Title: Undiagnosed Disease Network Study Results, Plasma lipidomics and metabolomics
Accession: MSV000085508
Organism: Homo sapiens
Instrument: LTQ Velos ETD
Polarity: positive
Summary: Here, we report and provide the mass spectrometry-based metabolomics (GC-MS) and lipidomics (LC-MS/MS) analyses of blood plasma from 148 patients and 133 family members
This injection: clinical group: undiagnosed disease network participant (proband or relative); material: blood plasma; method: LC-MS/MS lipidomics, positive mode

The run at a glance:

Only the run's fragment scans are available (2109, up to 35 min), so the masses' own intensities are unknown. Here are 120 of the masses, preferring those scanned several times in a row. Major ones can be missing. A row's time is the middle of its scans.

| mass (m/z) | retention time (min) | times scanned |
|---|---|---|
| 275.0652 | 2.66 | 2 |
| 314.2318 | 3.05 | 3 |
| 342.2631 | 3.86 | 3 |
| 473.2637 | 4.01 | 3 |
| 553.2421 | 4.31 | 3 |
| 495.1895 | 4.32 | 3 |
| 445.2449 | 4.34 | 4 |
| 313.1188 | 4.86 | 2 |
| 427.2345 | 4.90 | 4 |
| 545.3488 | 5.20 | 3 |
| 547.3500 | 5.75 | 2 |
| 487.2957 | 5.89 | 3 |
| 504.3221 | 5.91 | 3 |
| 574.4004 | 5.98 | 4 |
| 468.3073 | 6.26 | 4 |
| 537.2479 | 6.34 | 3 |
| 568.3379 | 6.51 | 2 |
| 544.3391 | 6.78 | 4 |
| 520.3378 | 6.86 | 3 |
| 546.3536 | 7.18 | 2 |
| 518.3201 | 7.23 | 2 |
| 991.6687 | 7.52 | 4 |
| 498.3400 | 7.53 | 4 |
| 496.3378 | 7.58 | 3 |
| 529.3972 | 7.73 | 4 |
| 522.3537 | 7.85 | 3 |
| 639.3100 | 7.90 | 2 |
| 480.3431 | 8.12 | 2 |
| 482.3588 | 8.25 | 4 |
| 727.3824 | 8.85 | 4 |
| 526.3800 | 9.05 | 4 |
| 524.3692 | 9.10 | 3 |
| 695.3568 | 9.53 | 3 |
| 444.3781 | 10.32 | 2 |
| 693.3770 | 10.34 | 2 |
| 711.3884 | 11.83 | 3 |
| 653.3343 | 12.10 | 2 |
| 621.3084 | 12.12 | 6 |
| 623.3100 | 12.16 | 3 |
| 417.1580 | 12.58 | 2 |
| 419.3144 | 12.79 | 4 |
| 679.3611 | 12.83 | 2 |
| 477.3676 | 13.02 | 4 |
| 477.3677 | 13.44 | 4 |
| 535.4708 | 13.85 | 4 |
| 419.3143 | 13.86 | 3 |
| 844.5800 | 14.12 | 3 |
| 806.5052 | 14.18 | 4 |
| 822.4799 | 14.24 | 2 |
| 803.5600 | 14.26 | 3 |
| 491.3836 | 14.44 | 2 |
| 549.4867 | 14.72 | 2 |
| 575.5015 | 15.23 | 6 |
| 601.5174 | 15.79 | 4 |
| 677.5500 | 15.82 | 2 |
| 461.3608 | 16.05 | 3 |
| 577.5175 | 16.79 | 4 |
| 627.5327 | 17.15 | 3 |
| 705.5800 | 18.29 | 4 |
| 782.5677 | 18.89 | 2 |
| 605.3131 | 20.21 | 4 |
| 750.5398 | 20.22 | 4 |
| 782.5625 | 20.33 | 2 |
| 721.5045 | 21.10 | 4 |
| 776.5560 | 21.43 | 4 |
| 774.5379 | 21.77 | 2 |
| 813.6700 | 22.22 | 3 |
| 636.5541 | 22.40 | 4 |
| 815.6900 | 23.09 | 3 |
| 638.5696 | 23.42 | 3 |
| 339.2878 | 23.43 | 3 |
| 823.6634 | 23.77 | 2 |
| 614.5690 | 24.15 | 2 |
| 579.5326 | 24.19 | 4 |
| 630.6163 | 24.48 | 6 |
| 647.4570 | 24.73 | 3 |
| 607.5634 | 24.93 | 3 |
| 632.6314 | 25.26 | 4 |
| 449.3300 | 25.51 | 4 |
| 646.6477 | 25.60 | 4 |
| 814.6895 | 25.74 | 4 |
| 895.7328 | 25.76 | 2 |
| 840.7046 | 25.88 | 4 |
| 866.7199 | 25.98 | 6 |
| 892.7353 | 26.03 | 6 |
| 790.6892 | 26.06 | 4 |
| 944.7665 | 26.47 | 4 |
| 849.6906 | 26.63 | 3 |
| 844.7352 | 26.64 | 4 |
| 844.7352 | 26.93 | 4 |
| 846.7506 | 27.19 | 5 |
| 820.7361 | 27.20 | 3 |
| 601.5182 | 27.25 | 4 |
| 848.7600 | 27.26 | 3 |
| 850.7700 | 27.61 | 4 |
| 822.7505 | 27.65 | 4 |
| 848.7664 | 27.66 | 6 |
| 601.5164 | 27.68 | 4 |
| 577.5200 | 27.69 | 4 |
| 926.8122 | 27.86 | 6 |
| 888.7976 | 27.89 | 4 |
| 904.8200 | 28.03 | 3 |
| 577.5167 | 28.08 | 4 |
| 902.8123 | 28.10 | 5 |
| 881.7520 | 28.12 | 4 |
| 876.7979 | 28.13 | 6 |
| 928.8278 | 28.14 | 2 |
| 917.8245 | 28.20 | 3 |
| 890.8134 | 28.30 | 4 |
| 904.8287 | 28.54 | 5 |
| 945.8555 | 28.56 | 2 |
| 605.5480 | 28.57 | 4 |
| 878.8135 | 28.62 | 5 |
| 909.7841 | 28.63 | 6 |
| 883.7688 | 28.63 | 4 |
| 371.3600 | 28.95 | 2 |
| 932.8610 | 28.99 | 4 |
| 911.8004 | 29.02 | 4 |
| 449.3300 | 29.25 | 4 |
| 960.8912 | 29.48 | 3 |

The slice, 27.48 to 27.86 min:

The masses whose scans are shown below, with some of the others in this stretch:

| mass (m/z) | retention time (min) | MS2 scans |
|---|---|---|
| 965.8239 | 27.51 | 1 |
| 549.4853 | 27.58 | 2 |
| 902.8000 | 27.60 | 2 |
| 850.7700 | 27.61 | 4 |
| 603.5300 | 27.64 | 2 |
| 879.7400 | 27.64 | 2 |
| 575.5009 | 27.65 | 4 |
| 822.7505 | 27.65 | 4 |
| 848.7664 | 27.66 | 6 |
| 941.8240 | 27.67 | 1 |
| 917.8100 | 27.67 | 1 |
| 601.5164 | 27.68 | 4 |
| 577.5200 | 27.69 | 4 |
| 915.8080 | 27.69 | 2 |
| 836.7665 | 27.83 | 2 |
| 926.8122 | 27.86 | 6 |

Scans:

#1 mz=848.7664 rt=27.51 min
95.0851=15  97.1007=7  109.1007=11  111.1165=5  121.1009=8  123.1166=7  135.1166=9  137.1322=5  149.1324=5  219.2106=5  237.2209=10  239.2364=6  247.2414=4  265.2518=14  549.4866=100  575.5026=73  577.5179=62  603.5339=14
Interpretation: Level 3: TG 50:2 | C53H98O6 | [M+NH4]+.
Annotated peaks: 603.5339 C39H71O4+ | 577.5179 C37H69O4+ | 575.5026 C37H67O4+ | 549.4866 C35H65O4+ | 265.2518 C18H33O+ | 247.2414 C18H31+ | 239.2364 C16H31O+ | 237.2209 C16H29O+ | 219.2106 C16H27+ | 149.1324 C11H17+ | 137.1322 C10H17+ | 135.1166 C10H15+ | 123.1166 C9H15+ | 121.1009 C9H13+ | 111.1165 C8H15+ | 109.1007 C8H13+ | 97.1007 C7H13+ | 95.0851 C7H11+

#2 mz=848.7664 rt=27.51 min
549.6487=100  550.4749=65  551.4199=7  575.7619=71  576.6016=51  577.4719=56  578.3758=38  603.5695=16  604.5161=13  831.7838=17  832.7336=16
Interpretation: Ion formula probably C53H102NO6+. Some main peaks are unassigned, so the spectrum may be mixed.

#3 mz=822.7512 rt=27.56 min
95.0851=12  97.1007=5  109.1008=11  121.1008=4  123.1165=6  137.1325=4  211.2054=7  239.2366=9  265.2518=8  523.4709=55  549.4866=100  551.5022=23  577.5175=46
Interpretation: Level 3: TG 48:1 | C51H96O6 | [M+NH4]+.
Annotated peaks: 577.5175 C37H69O4+ | 551.5022 C35H67O4+ | 549.4866 C35H65O4+ | 523.4709 C33H63O4+ | 265.2518 C18H33O+ | 239.2366 C16H31O+ | 211.2054 C14H27O+ | 137.1325 C10H17+ | 123.1165 C9H15+ | 121.1008 C9H13+ | 109.1008 C8H13+ | 97.1007 C7H13+ | 95.0851 C7H11+

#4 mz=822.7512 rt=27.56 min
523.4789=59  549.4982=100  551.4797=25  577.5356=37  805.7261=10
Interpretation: Ion formula probably C51H100NO6+.

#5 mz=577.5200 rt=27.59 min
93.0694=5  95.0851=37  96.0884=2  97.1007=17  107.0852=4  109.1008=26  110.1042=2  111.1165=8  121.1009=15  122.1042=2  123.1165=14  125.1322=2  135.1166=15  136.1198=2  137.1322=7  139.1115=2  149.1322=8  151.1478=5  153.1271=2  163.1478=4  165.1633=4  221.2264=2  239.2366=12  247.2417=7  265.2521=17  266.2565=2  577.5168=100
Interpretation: Likely formula C37H70O5 ([M+H-H2O]+, ion C37H69O4+). Confidence 0.95. Class: Glycerolipids.
Annotated peaks: 577.5168 C37H69O4+ (precursor) | 265.2521 C18H33O+ | 247.2417 C18H31+ | 239.2366 C16H31O+ | 221.2264 C16H29+ | 165.1633 C12H21+ | 163.1478 C12H19+ | 153.1271 C10H17O+ | 151.1478 C11H19+ | 149.1322 C11H17+ | 139.1115 C9H15O+ | 137.1322 C10H17+ | 135.1166 C10H15+ | 125.1322 C9H17+ | 123.1165 C9H15+ | 121.1009 C9H13+ | 111.1165 C8H15+ | 109.1008 C8H13+ | 107.0852 C8H11+ | 97.1007 C7H13+ | 95.0851 C7H11+ | 93.0694 C7H9+

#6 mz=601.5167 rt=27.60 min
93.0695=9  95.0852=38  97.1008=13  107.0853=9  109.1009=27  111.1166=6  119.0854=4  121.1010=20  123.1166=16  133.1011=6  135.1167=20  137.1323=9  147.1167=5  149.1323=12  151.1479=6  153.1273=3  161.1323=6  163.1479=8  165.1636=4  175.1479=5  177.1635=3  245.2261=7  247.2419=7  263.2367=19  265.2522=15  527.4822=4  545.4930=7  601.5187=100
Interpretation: Ion formula probably C39H69O4+. Confidence 0.85.
Annotated peaks: 601.5187 C39H69O4+ (precursor) | 545.4930 C36H65O3+ | 527.4822 C36H63O2+ | 265.2522 C18H33O+ | 263.2367 C18H31O+ | 247.2419 C18H31+ | 245.2261 C18H29+ | 177.1635 C13H21+ | 175.1479 C13H19+ | 165.1636 C12H21+ | 163.1479 C12H19+ | 161.1323 C12H17+ | 153.1273 C10H17O+ | 151.1479 C11H19+ | 149.1323 C11H17+ | 147.1167 C11H15+ | 137.1323 C10H17+ | 135.1167 C10H15+ | 133.1011 C10H13+ | 123.1166 C9H15+ | 121.1010 C9H13+ | 119.0854 C9H11+ | 111.1166 C8H15+ | 109.1009 C8H13+ | 107.0853 C8H11+ | 97.1008 C7H13+ | 95.0852 C7H11+ | 93.0695 C7H9+

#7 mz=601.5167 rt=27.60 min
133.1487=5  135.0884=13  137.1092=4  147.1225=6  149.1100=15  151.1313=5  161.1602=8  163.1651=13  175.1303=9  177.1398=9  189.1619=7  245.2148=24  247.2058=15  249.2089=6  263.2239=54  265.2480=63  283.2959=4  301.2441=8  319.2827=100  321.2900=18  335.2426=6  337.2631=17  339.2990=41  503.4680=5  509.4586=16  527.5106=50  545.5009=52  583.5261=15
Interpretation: Ion formula probably C39H69O4+. This scan alone may not settle the call.

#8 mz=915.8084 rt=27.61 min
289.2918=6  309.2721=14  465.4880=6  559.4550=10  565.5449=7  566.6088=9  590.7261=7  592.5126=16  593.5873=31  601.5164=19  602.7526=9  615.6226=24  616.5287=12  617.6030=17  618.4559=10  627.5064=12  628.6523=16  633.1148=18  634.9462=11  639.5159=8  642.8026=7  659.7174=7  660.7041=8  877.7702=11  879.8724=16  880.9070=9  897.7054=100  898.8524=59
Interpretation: Ion formula probably C57H107N2O6+. This ion alone may not settle the call. Some main peaks are unassigned, so the spectrum may be mixed.

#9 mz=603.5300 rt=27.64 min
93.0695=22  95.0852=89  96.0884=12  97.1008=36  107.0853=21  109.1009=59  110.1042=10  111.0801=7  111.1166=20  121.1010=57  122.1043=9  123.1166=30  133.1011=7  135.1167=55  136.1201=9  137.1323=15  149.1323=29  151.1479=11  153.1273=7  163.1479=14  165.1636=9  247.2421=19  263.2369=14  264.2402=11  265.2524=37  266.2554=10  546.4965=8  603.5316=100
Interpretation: Composition C39H71O4+; not identified further. Confidence 1.00. Class: Glycerolipids.
Annotated peaks: 603.5316 C39H71O4+ (precursor) | 265.2524 C18H33O+ | 263.2369 C18H31O+ | 247.2421 C18H31+ | 165.1636 C12H21+ | 163.1479 C12H19+ | 153.1273 C10H17O+ | 151.1479 C11H19+ | 149.1323 C11H17+ | 137.1323 C10H17+ | 135.1167 C10H15+ | 133.1011 C10H13+ | 123.1166 C9H15+ | 121.1010 C9H13+ | 111.1166 C8H15+ | 111.0801 C7H11O+ | 109.1009 C8H13+ | 107.0853 C8H11+ | 97.1008 C7H13+ | 95.0852 C7H11+ | 93.0695 C7H9+

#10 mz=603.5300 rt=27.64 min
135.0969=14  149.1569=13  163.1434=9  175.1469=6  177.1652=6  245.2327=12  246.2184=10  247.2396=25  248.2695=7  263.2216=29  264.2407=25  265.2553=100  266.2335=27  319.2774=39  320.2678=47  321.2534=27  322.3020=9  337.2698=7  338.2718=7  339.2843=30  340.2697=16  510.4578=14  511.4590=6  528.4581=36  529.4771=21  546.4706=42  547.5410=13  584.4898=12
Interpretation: Composition C39H71O4+; not identified further. This scan alone may not settle the call.

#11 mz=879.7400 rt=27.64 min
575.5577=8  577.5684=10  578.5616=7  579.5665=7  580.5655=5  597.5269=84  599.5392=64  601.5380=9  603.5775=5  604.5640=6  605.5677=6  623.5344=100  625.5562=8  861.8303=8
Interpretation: Likely formula C55H100O6 ([M+Na]+, ion C55H100NaO6+). Confidence 0.92. Class: Glycerolipids. This scan alone may not settle the call.
Annotated peaks: 625.5562 C42H73O3+ | 623.5344 C40H72NaO3+ | 601.5380 C36H73O6+ | 599.5392 C40H71O3+

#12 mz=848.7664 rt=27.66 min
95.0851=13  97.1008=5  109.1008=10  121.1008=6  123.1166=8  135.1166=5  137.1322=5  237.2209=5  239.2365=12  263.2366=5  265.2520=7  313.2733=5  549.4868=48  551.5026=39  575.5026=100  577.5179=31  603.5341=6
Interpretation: [M+NH4]+ of TG 50:2, C53H98O6 (rule-based lipid annotation).
Annotated peaks: 603.5341 C39H71O4+ | 577.5179 C37H69O4+ | 575.5026 C37H67O4+ | 551.5026 C35H67O4+ | 549.4868 C35H65O4+ | 313.2733 C19H37O3+ | 265.2520 C18H33O+ | 263.2366 C18H31O+ | 239.2365 C16H31O+ | 237.2209 C16H29O+ | 137.1322 C10H17+ | 135.1166 C10H15+ | 123.1166 C9H15+ | 121.1008 C9H13+ | 109.1008 C8H13+ | 97.1008 C7H13+ | 95.0851 C7H11+

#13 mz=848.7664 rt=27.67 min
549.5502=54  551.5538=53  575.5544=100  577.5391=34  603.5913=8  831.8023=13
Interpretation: Composition C53H102NO6+; not identified further. This scan alone may not settle the call. Some main peaks are unassigned, so the spectrum may be mixed.

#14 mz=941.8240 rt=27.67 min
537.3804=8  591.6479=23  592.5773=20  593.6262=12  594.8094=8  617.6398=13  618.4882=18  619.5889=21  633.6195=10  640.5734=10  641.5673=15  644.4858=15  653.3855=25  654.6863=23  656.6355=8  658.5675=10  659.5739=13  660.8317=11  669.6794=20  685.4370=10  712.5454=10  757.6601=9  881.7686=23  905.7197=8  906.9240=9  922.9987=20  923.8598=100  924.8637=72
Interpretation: Composition C59H109N2O6+; not identified further. This ion alone may not settle the call.

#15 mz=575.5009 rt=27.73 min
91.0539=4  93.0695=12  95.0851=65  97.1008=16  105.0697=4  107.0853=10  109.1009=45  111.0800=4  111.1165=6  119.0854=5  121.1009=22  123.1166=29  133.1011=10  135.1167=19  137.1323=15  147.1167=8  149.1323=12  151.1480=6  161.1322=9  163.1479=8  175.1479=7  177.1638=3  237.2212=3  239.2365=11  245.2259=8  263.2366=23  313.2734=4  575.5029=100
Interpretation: Composition C37H67O4+; not identified further. Confidence 0.99. Class: Glycerolipids.
Annotated peaks: 575.5029 C37H67O4+ (precursor) | 313.2734 C19H37O3+ | 263.2366 C18H31O+ | 245.2259 C18H29+ | 239.2365 C16H31O+ | 237.2212 C16H29O+ | 177.1638 C13H21+ | 175.1479 C13H19+ | 163.1479 C12H19+ | 161.1322 C12H17+ | 151.1480 C11H19+ | 149.1323 C11H17+ | 147.1167 C11H15+ | 137.1323 C10H17+ | 135.1167 C10H15+ | 133.1011 C10H13+ | 123.1166 C9H15+ | 121.1009 C9H13+ | 119.0854 C9H11+ | 111.1165 C8H15+ | 111.0800 C7H11O+ | 109.1009 C8H13+ | 107.0853 C8H11+ | 105.0697 C8H9+ | 97.1008 C7H13+ | 95.0851 C7H11+ | 93.0695 C7H9+ | 91.0539 C7H7+

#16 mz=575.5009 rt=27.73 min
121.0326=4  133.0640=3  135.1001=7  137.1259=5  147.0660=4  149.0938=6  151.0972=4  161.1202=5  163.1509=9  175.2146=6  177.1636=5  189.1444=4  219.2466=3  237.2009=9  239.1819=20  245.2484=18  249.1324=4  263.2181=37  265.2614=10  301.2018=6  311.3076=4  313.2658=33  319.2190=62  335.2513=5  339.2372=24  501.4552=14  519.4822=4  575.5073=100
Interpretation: Fragments with one fitting formula: 151.0972 C7H11N4+, 147.0660 C7H7N4+.

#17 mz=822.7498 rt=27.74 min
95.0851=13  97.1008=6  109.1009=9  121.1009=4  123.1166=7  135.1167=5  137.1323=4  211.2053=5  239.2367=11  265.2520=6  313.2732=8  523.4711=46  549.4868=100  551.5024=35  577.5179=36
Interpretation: triacylglycerol; TG 48:1; C51H96O6; [M+NH4]+.
Annotated peaks: 577.5179 C37H69O4+ | 551.5024 C35H67O4+ | 549.4868 C35H65O4+ | 523.4711 C33H63O4+ | 313.2732 C19H37O3+ | 265.2520 C18H33O+ | 239.2367 C16H31O+ | 211.2053 C14H27O+ | 137.1323 C10H17+ | 135.1167 C10H15+ | 123.1166 C9H15+ | 121.1009 C9H13+ | 109.1009 C8H13+ | 97.1008 C7H13+ | 95.0851 C7H11+

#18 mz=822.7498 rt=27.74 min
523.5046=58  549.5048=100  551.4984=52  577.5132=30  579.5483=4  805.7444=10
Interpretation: Composition C51H100NO6+; not identified further.

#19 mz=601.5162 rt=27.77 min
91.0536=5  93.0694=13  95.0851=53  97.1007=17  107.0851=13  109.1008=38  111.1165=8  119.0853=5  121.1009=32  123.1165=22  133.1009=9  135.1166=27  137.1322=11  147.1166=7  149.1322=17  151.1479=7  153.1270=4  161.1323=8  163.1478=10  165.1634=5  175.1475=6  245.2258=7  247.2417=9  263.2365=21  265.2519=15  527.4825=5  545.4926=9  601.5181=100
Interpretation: Ion formula probably C39H69O4+. Confidence 0.85.
Annotated peaks: 601.5181 C39H69O4+ (precursor) | 545.4926 C36H65O3+ | 527.4825 C36H63O2+ | 265.2519 C18H33O+ | 263.2365 C18H31O+ | 247.2417 C18H31+ | 245.2258 C18H29+ | 175.1475 C13H19+ | 165.1634 C12H21+ | 163.1478 C12H19+ | 161.1323 C12H17+ | 153.1270 C10H17O+ | 151.1479 C11H19+ | 149.1322 C11H17+ | 147.1166 C11H15+ | 137.1322 C10H17+ | 135.1166 C10H15+ | 133.1009 C10H13+ | 123.1165 C9H15+ | 121.1009 C9H13+ | 119.0853 C9H11+ | 111.1165 C8H15+ | 109.1008 C8H13+ | 107.0851 C8H11+ | 97.1007 C7H13+ | 95.0851 C7H11+ | 93.0694 C7H9+ | 91.0536 C7H7+

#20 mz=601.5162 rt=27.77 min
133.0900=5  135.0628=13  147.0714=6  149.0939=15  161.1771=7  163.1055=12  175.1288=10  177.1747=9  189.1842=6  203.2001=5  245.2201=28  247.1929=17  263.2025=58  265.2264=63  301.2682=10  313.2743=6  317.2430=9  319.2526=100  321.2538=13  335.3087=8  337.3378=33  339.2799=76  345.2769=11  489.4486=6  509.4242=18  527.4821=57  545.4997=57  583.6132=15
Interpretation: Ion formula probably C39H69O4+. This scan alone may not settle the call. Some main peaks are unassigned, so the spectrum may be mixed.

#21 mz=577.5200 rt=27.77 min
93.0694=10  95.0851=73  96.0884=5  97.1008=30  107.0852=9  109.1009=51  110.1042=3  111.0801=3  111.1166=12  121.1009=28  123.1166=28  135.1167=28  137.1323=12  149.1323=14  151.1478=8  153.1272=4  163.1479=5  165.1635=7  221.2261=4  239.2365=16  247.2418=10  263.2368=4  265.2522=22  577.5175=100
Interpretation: Likely formula C37H70O5 ([M+H-H2O]+, ion C37H69O4+). Confidence 0.95. Class: Glycerolipids.
Annotated peaks: 577.5175 C37H69O4+ (precursor) | 265.2522 C18H33O+ | 263.2368 C18H31O+ | 247.2418 C18H31+ | 239.2365 C16H31O+ | 221.2261 C16H29+ | 165.1635 C12H21+ | 163.1479 C12H19+ | 153.1272 C10H17O+ | 151.1478 C11H19+ | 149.1323 C11H17+ | 137.1323 C10H17+ | 135.1167 C10H15+ | 123.1166 C9H15+ | 121.1009 C9H13+ | 111.1166 C8H15+ | 111.0801 C7H11O+ | 109.1009 C8H13+ | 107.0852 C8H11+ | 97.1008 C7H13+ | 95.0851 C7H11+ | 93.0694 C7H9+

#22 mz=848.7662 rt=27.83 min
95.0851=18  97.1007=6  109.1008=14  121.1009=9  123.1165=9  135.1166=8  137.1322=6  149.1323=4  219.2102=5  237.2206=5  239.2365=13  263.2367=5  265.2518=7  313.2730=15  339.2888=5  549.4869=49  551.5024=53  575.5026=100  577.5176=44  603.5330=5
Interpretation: [M+NH4]+ of TG 50:2, C53H98O6 (rule-based lipid annotation).
Annotated peaks: 603.5330 C39H71O4+ | 577.5176 C37H69O4+ | 575.5026 C37H67O4+ | 551.5024 C35H67O4+ | 549.4869 C35H65O4+ | 339.2888 C21H39O3+ | 313.2730 C19H37O3+ | 265.2518 C18H33O+ | 263.2367 C18H31O+ | 239.2365 C16H31O+ | 237.2206 C16H29O+ | 219.2102 C16H27+ | 149.1323 C11H17+ | 137.1322 C10H17+ | 135.1166 C10H15+ | 123.1165 C9H15+ | 121.1009 C9H13+ | 109.1008 C8H13+ | 97.1007 C7H13+ | 95.0851 C7H11+

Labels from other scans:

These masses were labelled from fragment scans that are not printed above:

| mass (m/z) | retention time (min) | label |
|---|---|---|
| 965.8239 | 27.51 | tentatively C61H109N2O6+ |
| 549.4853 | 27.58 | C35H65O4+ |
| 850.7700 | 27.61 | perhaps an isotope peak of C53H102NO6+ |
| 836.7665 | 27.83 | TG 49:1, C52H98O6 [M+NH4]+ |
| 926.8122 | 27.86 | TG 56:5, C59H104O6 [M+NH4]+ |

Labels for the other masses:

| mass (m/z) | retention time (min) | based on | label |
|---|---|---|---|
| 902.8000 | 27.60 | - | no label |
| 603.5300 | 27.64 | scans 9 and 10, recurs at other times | C39H71O4+ (perhaps background, or a peak's tail) |
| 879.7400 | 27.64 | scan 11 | probably C55H100O6 [M+Na]+ |
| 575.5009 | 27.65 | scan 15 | C37H67O4+ |
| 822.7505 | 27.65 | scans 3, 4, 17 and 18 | TG 48:1, C51H96O6 [M+NH4]+ |
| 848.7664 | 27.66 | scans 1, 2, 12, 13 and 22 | TG 50:2, C53H98O6 [M+NH4]+ |
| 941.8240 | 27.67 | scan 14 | probably C59H109N2O6+ |
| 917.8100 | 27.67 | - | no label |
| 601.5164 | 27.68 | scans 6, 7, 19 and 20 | tentatively C39H69O4+ |
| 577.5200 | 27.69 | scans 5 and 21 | probably C37H70O5 [M+H-H2O]+ |
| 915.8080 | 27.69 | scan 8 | tentatively C57H107N2O6+ (the spectrum may be mixed) |